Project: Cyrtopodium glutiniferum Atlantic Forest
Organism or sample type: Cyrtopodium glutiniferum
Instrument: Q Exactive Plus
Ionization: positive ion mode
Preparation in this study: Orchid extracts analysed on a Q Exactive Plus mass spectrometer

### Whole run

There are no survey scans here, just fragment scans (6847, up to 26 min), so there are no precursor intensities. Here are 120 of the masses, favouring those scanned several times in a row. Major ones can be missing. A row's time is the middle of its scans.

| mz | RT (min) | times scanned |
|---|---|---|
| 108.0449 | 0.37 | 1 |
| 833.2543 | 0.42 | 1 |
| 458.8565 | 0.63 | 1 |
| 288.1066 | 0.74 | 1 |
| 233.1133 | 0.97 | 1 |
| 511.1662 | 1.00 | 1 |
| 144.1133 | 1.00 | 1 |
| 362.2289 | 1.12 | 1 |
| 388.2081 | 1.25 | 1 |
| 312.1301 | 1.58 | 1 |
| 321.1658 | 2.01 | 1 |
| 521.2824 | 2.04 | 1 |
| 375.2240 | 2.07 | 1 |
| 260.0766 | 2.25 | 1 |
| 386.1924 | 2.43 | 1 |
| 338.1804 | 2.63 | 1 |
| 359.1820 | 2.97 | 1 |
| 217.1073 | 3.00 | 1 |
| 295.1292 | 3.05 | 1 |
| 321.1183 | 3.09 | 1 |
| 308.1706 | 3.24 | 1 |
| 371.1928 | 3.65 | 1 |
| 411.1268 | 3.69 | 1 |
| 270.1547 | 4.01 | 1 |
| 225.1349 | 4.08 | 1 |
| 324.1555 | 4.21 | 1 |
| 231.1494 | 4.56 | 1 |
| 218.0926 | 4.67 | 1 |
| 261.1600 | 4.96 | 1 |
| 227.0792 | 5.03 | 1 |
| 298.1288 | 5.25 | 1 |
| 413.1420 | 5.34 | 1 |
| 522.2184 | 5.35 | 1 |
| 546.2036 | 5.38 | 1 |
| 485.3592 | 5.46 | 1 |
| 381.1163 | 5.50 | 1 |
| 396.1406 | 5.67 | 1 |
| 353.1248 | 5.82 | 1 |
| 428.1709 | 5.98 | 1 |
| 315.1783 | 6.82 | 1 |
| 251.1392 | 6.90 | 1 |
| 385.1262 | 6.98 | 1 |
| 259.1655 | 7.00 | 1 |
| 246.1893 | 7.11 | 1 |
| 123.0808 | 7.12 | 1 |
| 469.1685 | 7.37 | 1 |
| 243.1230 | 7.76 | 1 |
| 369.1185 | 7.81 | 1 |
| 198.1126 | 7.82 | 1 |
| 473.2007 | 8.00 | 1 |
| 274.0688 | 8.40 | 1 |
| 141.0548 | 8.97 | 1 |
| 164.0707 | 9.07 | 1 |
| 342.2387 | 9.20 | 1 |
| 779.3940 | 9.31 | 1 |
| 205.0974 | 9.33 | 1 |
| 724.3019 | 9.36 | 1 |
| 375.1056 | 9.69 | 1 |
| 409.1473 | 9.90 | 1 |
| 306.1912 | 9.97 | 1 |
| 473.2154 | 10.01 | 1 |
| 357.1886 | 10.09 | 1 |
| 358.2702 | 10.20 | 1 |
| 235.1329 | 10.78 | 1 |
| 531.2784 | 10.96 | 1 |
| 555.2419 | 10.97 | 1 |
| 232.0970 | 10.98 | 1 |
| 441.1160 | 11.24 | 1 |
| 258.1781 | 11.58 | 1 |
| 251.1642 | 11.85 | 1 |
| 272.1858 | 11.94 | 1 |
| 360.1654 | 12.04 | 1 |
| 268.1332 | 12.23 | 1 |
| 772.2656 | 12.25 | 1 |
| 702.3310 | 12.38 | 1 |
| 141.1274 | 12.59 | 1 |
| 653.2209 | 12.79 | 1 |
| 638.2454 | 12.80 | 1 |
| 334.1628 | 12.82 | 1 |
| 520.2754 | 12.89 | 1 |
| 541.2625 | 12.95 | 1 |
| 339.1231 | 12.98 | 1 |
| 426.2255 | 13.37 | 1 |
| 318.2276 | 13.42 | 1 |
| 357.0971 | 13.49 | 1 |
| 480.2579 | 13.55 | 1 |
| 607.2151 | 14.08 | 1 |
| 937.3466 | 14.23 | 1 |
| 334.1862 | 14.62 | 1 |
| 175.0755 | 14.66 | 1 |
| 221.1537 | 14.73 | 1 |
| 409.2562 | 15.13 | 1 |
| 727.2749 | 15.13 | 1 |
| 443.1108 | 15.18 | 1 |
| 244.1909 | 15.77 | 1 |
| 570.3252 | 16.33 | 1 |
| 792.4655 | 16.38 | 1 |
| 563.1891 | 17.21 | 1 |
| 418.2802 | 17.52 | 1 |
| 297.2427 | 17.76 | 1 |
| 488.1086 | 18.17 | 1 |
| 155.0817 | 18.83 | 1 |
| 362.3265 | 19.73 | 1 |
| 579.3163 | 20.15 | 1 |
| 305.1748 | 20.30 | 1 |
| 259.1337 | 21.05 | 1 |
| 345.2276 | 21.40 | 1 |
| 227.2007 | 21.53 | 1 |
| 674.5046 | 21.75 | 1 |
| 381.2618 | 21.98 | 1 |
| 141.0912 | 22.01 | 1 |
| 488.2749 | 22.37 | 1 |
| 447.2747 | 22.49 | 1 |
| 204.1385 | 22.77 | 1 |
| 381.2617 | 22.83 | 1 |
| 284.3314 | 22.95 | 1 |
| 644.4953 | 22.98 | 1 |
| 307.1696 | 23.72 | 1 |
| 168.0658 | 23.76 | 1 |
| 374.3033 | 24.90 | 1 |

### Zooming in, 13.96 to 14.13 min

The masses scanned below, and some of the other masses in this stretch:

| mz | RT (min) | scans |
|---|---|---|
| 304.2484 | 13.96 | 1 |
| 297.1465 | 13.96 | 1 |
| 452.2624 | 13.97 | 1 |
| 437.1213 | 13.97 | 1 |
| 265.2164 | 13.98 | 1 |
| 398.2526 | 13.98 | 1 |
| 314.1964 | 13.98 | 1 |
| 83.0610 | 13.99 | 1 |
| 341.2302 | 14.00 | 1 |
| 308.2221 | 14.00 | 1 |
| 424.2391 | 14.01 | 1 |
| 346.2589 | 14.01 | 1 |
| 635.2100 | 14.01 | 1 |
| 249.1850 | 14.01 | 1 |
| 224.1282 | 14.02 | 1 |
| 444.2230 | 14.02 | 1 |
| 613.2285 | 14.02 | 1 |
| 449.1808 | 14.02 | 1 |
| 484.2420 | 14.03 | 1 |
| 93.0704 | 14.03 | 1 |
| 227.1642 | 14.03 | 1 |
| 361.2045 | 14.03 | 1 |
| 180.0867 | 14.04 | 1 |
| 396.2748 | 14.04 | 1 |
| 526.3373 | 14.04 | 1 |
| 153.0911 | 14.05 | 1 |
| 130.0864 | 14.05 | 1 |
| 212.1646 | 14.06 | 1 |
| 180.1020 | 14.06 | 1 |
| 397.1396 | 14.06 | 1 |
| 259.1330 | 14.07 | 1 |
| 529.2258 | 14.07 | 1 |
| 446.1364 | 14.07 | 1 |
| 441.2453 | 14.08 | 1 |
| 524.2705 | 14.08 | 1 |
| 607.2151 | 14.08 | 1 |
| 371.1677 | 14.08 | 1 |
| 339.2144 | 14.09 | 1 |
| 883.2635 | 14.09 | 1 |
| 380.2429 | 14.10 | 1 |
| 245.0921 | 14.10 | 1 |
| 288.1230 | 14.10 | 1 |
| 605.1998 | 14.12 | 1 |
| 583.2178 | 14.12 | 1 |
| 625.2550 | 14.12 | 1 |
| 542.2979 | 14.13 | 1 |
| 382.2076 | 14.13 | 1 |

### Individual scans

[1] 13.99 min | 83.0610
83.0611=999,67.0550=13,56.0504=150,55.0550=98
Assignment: Ion formula probably C4H7N2+.
Assigned peaks: 56.0504 C3H6N+ (loss of HCN); 83.0611 precursor
Possible structures for C4H6N2 [M+H]+ (probability): Fomepizole, Cc1cn[nH]c1 9%; 4-methylimidazole, Cc1cnc[nH]1 7%; 1-Methylimidazole, Cn1ccnc1 5%; 2-Methylimidazole, Cc1ncc[nH]1 4%; none of these 75%

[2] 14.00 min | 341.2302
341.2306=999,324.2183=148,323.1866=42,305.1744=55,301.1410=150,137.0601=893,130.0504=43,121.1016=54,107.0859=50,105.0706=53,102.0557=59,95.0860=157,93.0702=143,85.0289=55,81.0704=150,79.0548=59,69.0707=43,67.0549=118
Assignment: Ion formula probably C17H34NaO5+.
Assigned peaks: 67.0549 C5H7+; 69.0707 C5H9+; 79.0548 C6H7+; 81.0704 C6H9+; 85.0289 C4H5O2+; 93.0702 C7H9+; 95.0860 C7H11+; 105.0706 C8H9+; 107.0859 C8H11+; 121.1016 C9H13+; 137.0601 C8H9O2+; 341.2306 precursor

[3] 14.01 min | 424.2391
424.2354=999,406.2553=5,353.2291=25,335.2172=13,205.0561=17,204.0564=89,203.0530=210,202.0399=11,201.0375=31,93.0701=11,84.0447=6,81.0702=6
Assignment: Likely formula C21H36O7 ([M+Na]+, ion C21H36NaO7+). The selected precursor is its M+1 isotope peak.

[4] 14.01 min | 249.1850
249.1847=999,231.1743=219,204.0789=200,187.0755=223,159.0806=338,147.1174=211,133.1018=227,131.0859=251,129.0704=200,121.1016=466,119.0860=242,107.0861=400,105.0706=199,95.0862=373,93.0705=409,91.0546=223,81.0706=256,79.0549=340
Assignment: The ion is C16H25O2+.
Assigned peaks: 79.0549 C6H7+; 81.0706 C6H9+; 91.0546 C7H7+; 93.0705 C7H9+; 95.0862 C7H11+; 105.0706 C8H9+; 107.0861 C8H11+; 119.0860 C9H11+; 121.1016 C9H13+; 129.0704 C10H9+; 131.0859 C10H11+; 133.1018 C10H13+; 147.1174 C11H15+; 249.1847 precursor

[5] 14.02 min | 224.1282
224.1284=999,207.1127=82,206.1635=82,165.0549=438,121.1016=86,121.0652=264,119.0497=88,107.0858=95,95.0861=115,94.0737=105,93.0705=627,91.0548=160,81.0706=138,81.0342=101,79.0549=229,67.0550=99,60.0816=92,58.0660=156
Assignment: Ion formula probably C12H18NO3+.
Assigned peaks: 67.0550 C5H7+; 79.0549 C6H7+; 81.0342 C5H5O+; 81.0706 C6H9+; 91.0548 C7H7+; 93.0705 C7H9+; 95.0861 C7H11+; 107.0858 C8H11+; 119.0497 C8H7O+; 121.0652 C8H9O+; 121.1016 C9H13+; 165.0549 C9H9O3+ (loss of C3H9N); 224.1284 precursor

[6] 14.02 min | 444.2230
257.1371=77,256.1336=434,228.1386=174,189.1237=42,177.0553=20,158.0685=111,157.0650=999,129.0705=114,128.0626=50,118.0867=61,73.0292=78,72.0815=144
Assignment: Fragments with one fitting formula: 157.0650 C11H9O+, 129.0705 C10H9+, 118.0867 C5H12NO2+, 73.0292 C3H5O2+, 72.0815 C4H10N+. No confident formula. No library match.

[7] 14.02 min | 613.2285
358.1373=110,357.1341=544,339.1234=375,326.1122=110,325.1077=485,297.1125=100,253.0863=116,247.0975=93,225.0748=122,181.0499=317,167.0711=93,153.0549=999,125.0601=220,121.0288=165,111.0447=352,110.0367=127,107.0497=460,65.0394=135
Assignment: Likely formula C32H36O12 ([M+H]+, ion C32H37O12+).
Assigned peaks: 65.0394 C5H5+; 107.0497 C7H7O+; 110.0367 C6H6O2+•; 111.0447 C6H7O2+; 121.0288 C7H5O2+; 125.0601 C7H9O2+; 153.0549 C8H9O3+; 167.0711 C9H11O3+; 181.0499 C9H9O4+; 247.0975 C14H15O4+; 253.0863 C16H13O3+; 297.1125 C18H17O4+; 325.1077 C19H17O5+; 339.1234 C20H19O5+; 357.1341 C20H21O6+
Possible structures for C32H36O12 [M+H]+ (probability): COc1cc(C(=O)C(CO)Oc2c(OC)cc(C3Oc4c(OC)cc(C=CCO)cc4C3CO)cc2OC)cc(OC)c1O (in silico) 15%; none of these 85%

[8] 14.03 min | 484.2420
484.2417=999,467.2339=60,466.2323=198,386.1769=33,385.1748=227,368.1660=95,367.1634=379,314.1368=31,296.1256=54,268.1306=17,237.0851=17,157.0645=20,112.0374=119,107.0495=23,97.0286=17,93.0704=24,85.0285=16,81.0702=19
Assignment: Ion formula probably C24H35N3NaO6+.
Assigned peaks: 81.0702 C6H9+; 85.0285 C4H5O2+; 93.0704 C7H9+; 97.0286 C5H5O2+; 107.0495 C7H7O+; 112.0374 C3H7NNaO2+; 237.0851 C9H14N2NaO4+; 268.1306 C12H18N3O4+; 296.1256 C13H18N3O5+; 367.1634 C19H24N2NaO4+; 385.1748 C19H26N2NaO5+ (loss of C5H9NO); 466.2323 C24H33N3NaO5+ (loss of H2O); 484.2417 precursor

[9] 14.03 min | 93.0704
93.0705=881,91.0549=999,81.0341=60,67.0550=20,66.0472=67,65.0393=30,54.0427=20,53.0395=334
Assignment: The ion is C7H9+.

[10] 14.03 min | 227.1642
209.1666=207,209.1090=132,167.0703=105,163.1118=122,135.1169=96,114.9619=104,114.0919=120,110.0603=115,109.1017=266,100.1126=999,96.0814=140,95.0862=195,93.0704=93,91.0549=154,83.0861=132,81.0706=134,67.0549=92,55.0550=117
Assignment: Ion formula probably C13H23O3+. Some main peaks are unassigned, so the spectrum may be mixed.

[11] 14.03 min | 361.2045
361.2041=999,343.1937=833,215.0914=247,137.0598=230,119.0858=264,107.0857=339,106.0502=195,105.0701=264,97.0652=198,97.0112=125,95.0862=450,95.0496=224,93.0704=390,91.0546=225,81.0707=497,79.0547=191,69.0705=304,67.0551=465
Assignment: Fragments with one fitting formula: 119.0858 C9H11+, 107.0857 C8H11+, 106.0502 C3H8NO3+, 105.0701 C8H9+, 97.0652 C6H9O+, 95.0862 C7H11+, 95.0496 C6H7O+, 93.0704 C7H9+, 91.0546 C7H7+, 81.0707 C6H9+, 79.0547 C6H7+, 69.0705 C5H9+. No confident formula. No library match.

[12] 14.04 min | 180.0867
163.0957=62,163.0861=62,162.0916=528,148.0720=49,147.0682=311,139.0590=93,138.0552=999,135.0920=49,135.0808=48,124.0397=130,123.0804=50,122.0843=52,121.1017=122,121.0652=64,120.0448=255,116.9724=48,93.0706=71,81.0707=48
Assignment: Ion formula probably C6H14NO5+. Another ion of the same compound would help confirm this. Some main peaks are unassigned, so the spectrum may be mixed.

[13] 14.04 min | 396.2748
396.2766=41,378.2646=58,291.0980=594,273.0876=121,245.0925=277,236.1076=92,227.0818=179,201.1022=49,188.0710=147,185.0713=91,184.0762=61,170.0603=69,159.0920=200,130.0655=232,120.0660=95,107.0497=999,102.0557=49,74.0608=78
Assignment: Likely formula C22H37NO5 ([M+H]+, ion C22H38NO5+).
Assigned peaks: 74.0608 C3H8NO+; 102.0557 C4H8NO2+; 107.0497 C7H7O+; 120.0660 C4H10NO3+; 130.0655 C9H8N+; 170.0603 C11H8NO+; 184.0762 C12H10NO+; 188.0710 C11H10NO2+; 378.2646 C22H36NO4+ (loss of H2O); 396.2766 precursor

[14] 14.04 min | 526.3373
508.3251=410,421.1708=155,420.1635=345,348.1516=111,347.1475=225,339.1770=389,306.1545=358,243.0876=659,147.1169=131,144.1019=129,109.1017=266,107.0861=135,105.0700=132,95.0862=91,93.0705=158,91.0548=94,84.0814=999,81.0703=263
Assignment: Ion formula probably C28H48NO8+.
Assigned peaks: 81.0703 C6H9+; 84.0814 C5H10N+; 91.0548 C7H7+; 93.0705 C7H9+; 95.0862 C7H11+; 105.0700 C8H9+; 107.0861 C8H11+; 109.1017 C8H13+; 144.1019 C7H14NO2+; 147.1169 C11H15+; 243.0876 C11H15O6+

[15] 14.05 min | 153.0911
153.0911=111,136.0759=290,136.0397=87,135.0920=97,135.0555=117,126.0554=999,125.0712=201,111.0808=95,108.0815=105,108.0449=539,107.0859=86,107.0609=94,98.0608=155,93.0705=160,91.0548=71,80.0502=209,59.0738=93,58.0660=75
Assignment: Likely formula C9H12O2 ([M+H]+, ion C9H13O2+). Some main peaks are unassigned, so the spectrum may be mixed.

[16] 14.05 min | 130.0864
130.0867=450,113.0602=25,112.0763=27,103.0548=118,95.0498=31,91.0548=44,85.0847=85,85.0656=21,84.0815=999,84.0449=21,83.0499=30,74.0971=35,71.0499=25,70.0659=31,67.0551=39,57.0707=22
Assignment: Likely formula C6H11NO2 ([M+H]+, ion C6H12NO2+).
Assigned peaks: 84.0815 C5H10N+ (loss of CH2O2); 130.0867 precursor

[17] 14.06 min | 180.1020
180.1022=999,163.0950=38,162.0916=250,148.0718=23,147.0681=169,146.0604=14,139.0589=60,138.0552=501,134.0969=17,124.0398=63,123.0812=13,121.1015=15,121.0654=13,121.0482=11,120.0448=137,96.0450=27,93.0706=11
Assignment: Likely formula C10H13NO2 ([M+H]+, ion C10H14NO2+).
Assigned peaks: 96.0450 C5H6NO+ (loss of C5H8O); 120.0448 C7H6NO+ (loss of C3H8O); 124.0398 C6H6NO2+ (loss of C4H8); 138.0552 C7H8NO2+ (loss of C3H6); 147.0681 C9H9NO+•; 162.0916 C10H12NO+ (loss of H2O); 180.1022 precursor

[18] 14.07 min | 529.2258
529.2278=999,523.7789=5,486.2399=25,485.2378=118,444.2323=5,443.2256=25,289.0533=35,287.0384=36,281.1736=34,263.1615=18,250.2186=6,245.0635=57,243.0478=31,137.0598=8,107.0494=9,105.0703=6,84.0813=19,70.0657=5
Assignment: Losses from the precursor: CO2 to 485.2378, C3H2O3 to 443.2256. Fragments with one fitting formula: 107.0494 C7H7O+, 84.0813 C5H10N+. No confident formula. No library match.

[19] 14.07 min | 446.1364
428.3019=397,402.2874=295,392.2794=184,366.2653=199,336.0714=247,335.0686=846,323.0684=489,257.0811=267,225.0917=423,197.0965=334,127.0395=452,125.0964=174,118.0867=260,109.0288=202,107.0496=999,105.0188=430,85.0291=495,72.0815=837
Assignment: Fragments with one fitting formula: 127.0395 C6H7O3+, 125.0964 C8H13O+, 118.0867 C5H12NO2+, 109.0288 C6H5O2+, 107.0496 C7H7O+, 105.0188 C3H5O4+, 85.0291 C4H5O2+, 72.0815 C4H10N+. No confident formula. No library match.

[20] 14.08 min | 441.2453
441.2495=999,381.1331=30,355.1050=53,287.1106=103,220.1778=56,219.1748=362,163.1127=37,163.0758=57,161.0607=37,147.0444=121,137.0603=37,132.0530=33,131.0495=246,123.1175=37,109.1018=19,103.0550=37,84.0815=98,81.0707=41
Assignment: Fragments with one fitting formula: 163.1127 C11H15O+, 137.0603 C8H9O2+, 123.1175 C9H15+, 109.1018 C8H13+, 103.0550 C8H7+, 84.0815 C5H10N+, 81.0707 C6H9+. No confident formula. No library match.

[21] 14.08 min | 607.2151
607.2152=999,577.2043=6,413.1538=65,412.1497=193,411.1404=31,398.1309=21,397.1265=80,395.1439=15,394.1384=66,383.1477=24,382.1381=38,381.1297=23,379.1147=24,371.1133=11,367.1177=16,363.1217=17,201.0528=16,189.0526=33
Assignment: Likely formula C31H36O11 ([M+Na]+, ion C31H36NaO11+).

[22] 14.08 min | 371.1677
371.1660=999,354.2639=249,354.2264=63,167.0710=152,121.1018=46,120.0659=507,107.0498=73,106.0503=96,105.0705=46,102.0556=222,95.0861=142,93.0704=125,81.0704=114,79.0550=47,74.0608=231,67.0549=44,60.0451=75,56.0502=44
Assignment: Fragments with one fitting formula: 167.0710 C9H11O3+, 121.1018 C9H13+, 120.0659 C4H10NO3+, 107.0498 C7H7O+, 106.0503 C3H8NO3+, 105.0705 C8H9+, 102.0556 C4H8NO2+, 95.0861 C7H11+, 93.0704 C7H9+, 81.0704 C6H9+, 79.0550 C6H7+, 74.0608 C3H8NO+, 67.0549 C5H7+. No confident formula. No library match.

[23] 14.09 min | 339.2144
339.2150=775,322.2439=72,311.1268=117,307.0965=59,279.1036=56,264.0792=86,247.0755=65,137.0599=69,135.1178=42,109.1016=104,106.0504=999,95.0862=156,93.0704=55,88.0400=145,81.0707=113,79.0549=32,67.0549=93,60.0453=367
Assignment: Fragments with one fitting formula: 109.1016 C8H13+, 106.0504 C3H8NO3+, 95.0862 C7H11+, 93.0704 C7H9+, 88.0400 C3H6NO2+, 67.0549 C5H7+. No confident formula. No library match.

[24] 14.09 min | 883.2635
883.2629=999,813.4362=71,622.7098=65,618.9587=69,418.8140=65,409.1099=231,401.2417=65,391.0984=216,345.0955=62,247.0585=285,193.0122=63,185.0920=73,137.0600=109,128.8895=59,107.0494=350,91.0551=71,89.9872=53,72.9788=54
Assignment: Fragments with one fitting formula: 107.0494 C7H7O+, 91.0551 C7H7+. No confident formula. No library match.

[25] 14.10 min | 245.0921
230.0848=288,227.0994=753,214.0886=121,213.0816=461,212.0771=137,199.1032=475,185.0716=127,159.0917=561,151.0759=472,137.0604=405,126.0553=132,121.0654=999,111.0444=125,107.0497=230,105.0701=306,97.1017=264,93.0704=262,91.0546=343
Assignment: Likely formula C13H12N2O3 ([M+H]+, ion C13H13N2O3+). This scan alone may not settle the call.
Assigned peaks: 91.0546 C7H7+; 93.0704 C7H9+; 105.0701 C8H9+; 107.0497 C7H7O+; 111.0444 C6H7O2+; 121.0654 C8H9O+; 126.0553 C6H8NO2+; 137.0604 C8H9O2+; 151.0759 C9H11O2+ (loss of C4H2N2O); 159.0917 C10H11N2+ (loss of C3H2O3); 185.0716 C11H9N2O+ (loss of C2H4O2)

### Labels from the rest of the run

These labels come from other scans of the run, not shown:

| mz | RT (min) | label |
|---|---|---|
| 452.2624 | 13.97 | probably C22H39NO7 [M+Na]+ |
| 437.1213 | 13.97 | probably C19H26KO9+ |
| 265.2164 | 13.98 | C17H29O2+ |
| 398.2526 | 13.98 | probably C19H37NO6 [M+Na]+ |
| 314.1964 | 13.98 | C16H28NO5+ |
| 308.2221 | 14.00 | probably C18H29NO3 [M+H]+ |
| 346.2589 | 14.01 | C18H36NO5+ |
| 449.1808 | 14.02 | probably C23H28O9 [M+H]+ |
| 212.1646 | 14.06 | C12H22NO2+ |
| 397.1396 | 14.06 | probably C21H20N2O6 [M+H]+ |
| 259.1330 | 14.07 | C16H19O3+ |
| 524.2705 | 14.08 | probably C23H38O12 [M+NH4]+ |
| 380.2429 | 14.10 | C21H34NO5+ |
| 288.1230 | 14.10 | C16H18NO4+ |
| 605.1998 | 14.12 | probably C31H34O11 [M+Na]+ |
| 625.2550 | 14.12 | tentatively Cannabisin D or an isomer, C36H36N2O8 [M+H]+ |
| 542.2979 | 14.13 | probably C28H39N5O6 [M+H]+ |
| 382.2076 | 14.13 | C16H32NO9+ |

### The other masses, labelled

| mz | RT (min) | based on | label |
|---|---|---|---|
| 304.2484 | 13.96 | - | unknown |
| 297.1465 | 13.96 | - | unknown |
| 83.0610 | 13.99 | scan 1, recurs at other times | tentatively C4H7N2+ (perhaps background, or a peak's tail) |
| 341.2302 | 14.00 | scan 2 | tentatively C17H34NaO5+ |
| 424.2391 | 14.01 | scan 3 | perhaps an isotope peak of C21H36NaO7+ |
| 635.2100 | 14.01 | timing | probably [M+Na]+ of the molecule that gives 613.2285 (C32H36O12) |
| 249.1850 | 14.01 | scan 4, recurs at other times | C16H25O2+ (perhaps background, or a peak's tail) |
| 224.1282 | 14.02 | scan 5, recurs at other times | tentatively C12H18NO3+ (perhaps background, or a peak's tail) |
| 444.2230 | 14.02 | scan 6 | unknown |
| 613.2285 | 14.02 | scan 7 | probably C32H36O12 [M+H]+ |
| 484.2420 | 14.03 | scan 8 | tentatively C24H35N3NaO6+ |
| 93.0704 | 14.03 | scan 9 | probably C7H9+ |
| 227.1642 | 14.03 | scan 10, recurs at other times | tentatively C13H23O3+ (the spectrum may be mixed) (perhaps background, or a peak's tail) |
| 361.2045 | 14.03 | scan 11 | unknown |
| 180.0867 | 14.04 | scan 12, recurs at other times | tentatively C6H14NO5+ (the spectrum may be mixed) (perhaps background, or a peak's tail) |
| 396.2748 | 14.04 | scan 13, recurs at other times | probably C22H37NO5 [M+H]+ (perhaps background, or a peak's tail) |
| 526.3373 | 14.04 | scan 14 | tentatively C28H48NO8+ |
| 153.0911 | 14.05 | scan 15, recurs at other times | probably C9H12O2 [M+H]+ (the spectrum may be mixed) (perhaps background, or a peak's tail) |
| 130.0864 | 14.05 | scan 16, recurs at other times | probably C6H11NO2 [M+H]+ (perhaps background, or a peak's tail) |
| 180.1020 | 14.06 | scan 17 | probably C10H13NO2 [M+H]+ |
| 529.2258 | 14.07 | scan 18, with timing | probably [M+Na]+ of the molecule that gives 524.2705 (C23H38O12) |
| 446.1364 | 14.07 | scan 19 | unknown |
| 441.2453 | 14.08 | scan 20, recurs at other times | unknown (perhaps background, or a peak's tail) |
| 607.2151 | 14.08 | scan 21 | probably C31H36O11 [M+Na]+ |
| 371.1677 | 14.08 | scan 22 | unknown |
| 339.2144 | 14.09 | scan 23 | unknown |
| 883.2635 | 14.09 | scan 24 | unknown |
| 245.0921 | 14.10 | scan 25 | probably C13H12N2O3 [M+H]+ |
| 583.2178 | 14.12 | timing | probably [M+H]+ of the molecule that gives 605.1998 (C31H34O11) |

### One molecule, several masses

- At 14.02 min, 2 masses probably come from one molecule, C32H36O12: 613.2285 [M+H]+ and 635.2100 [M+Na]+.
- At 14.08 min, 2 masses probably come from one molecule, C23H38O12: 524.2705 [M+NH4]+ and 529.2258 [M+Na]+.
- At 14.12 min, 2 masses probably come from one molecule, C31H34O11: 605.1998 [M+Na]+ and 583.2178 [M+H]+.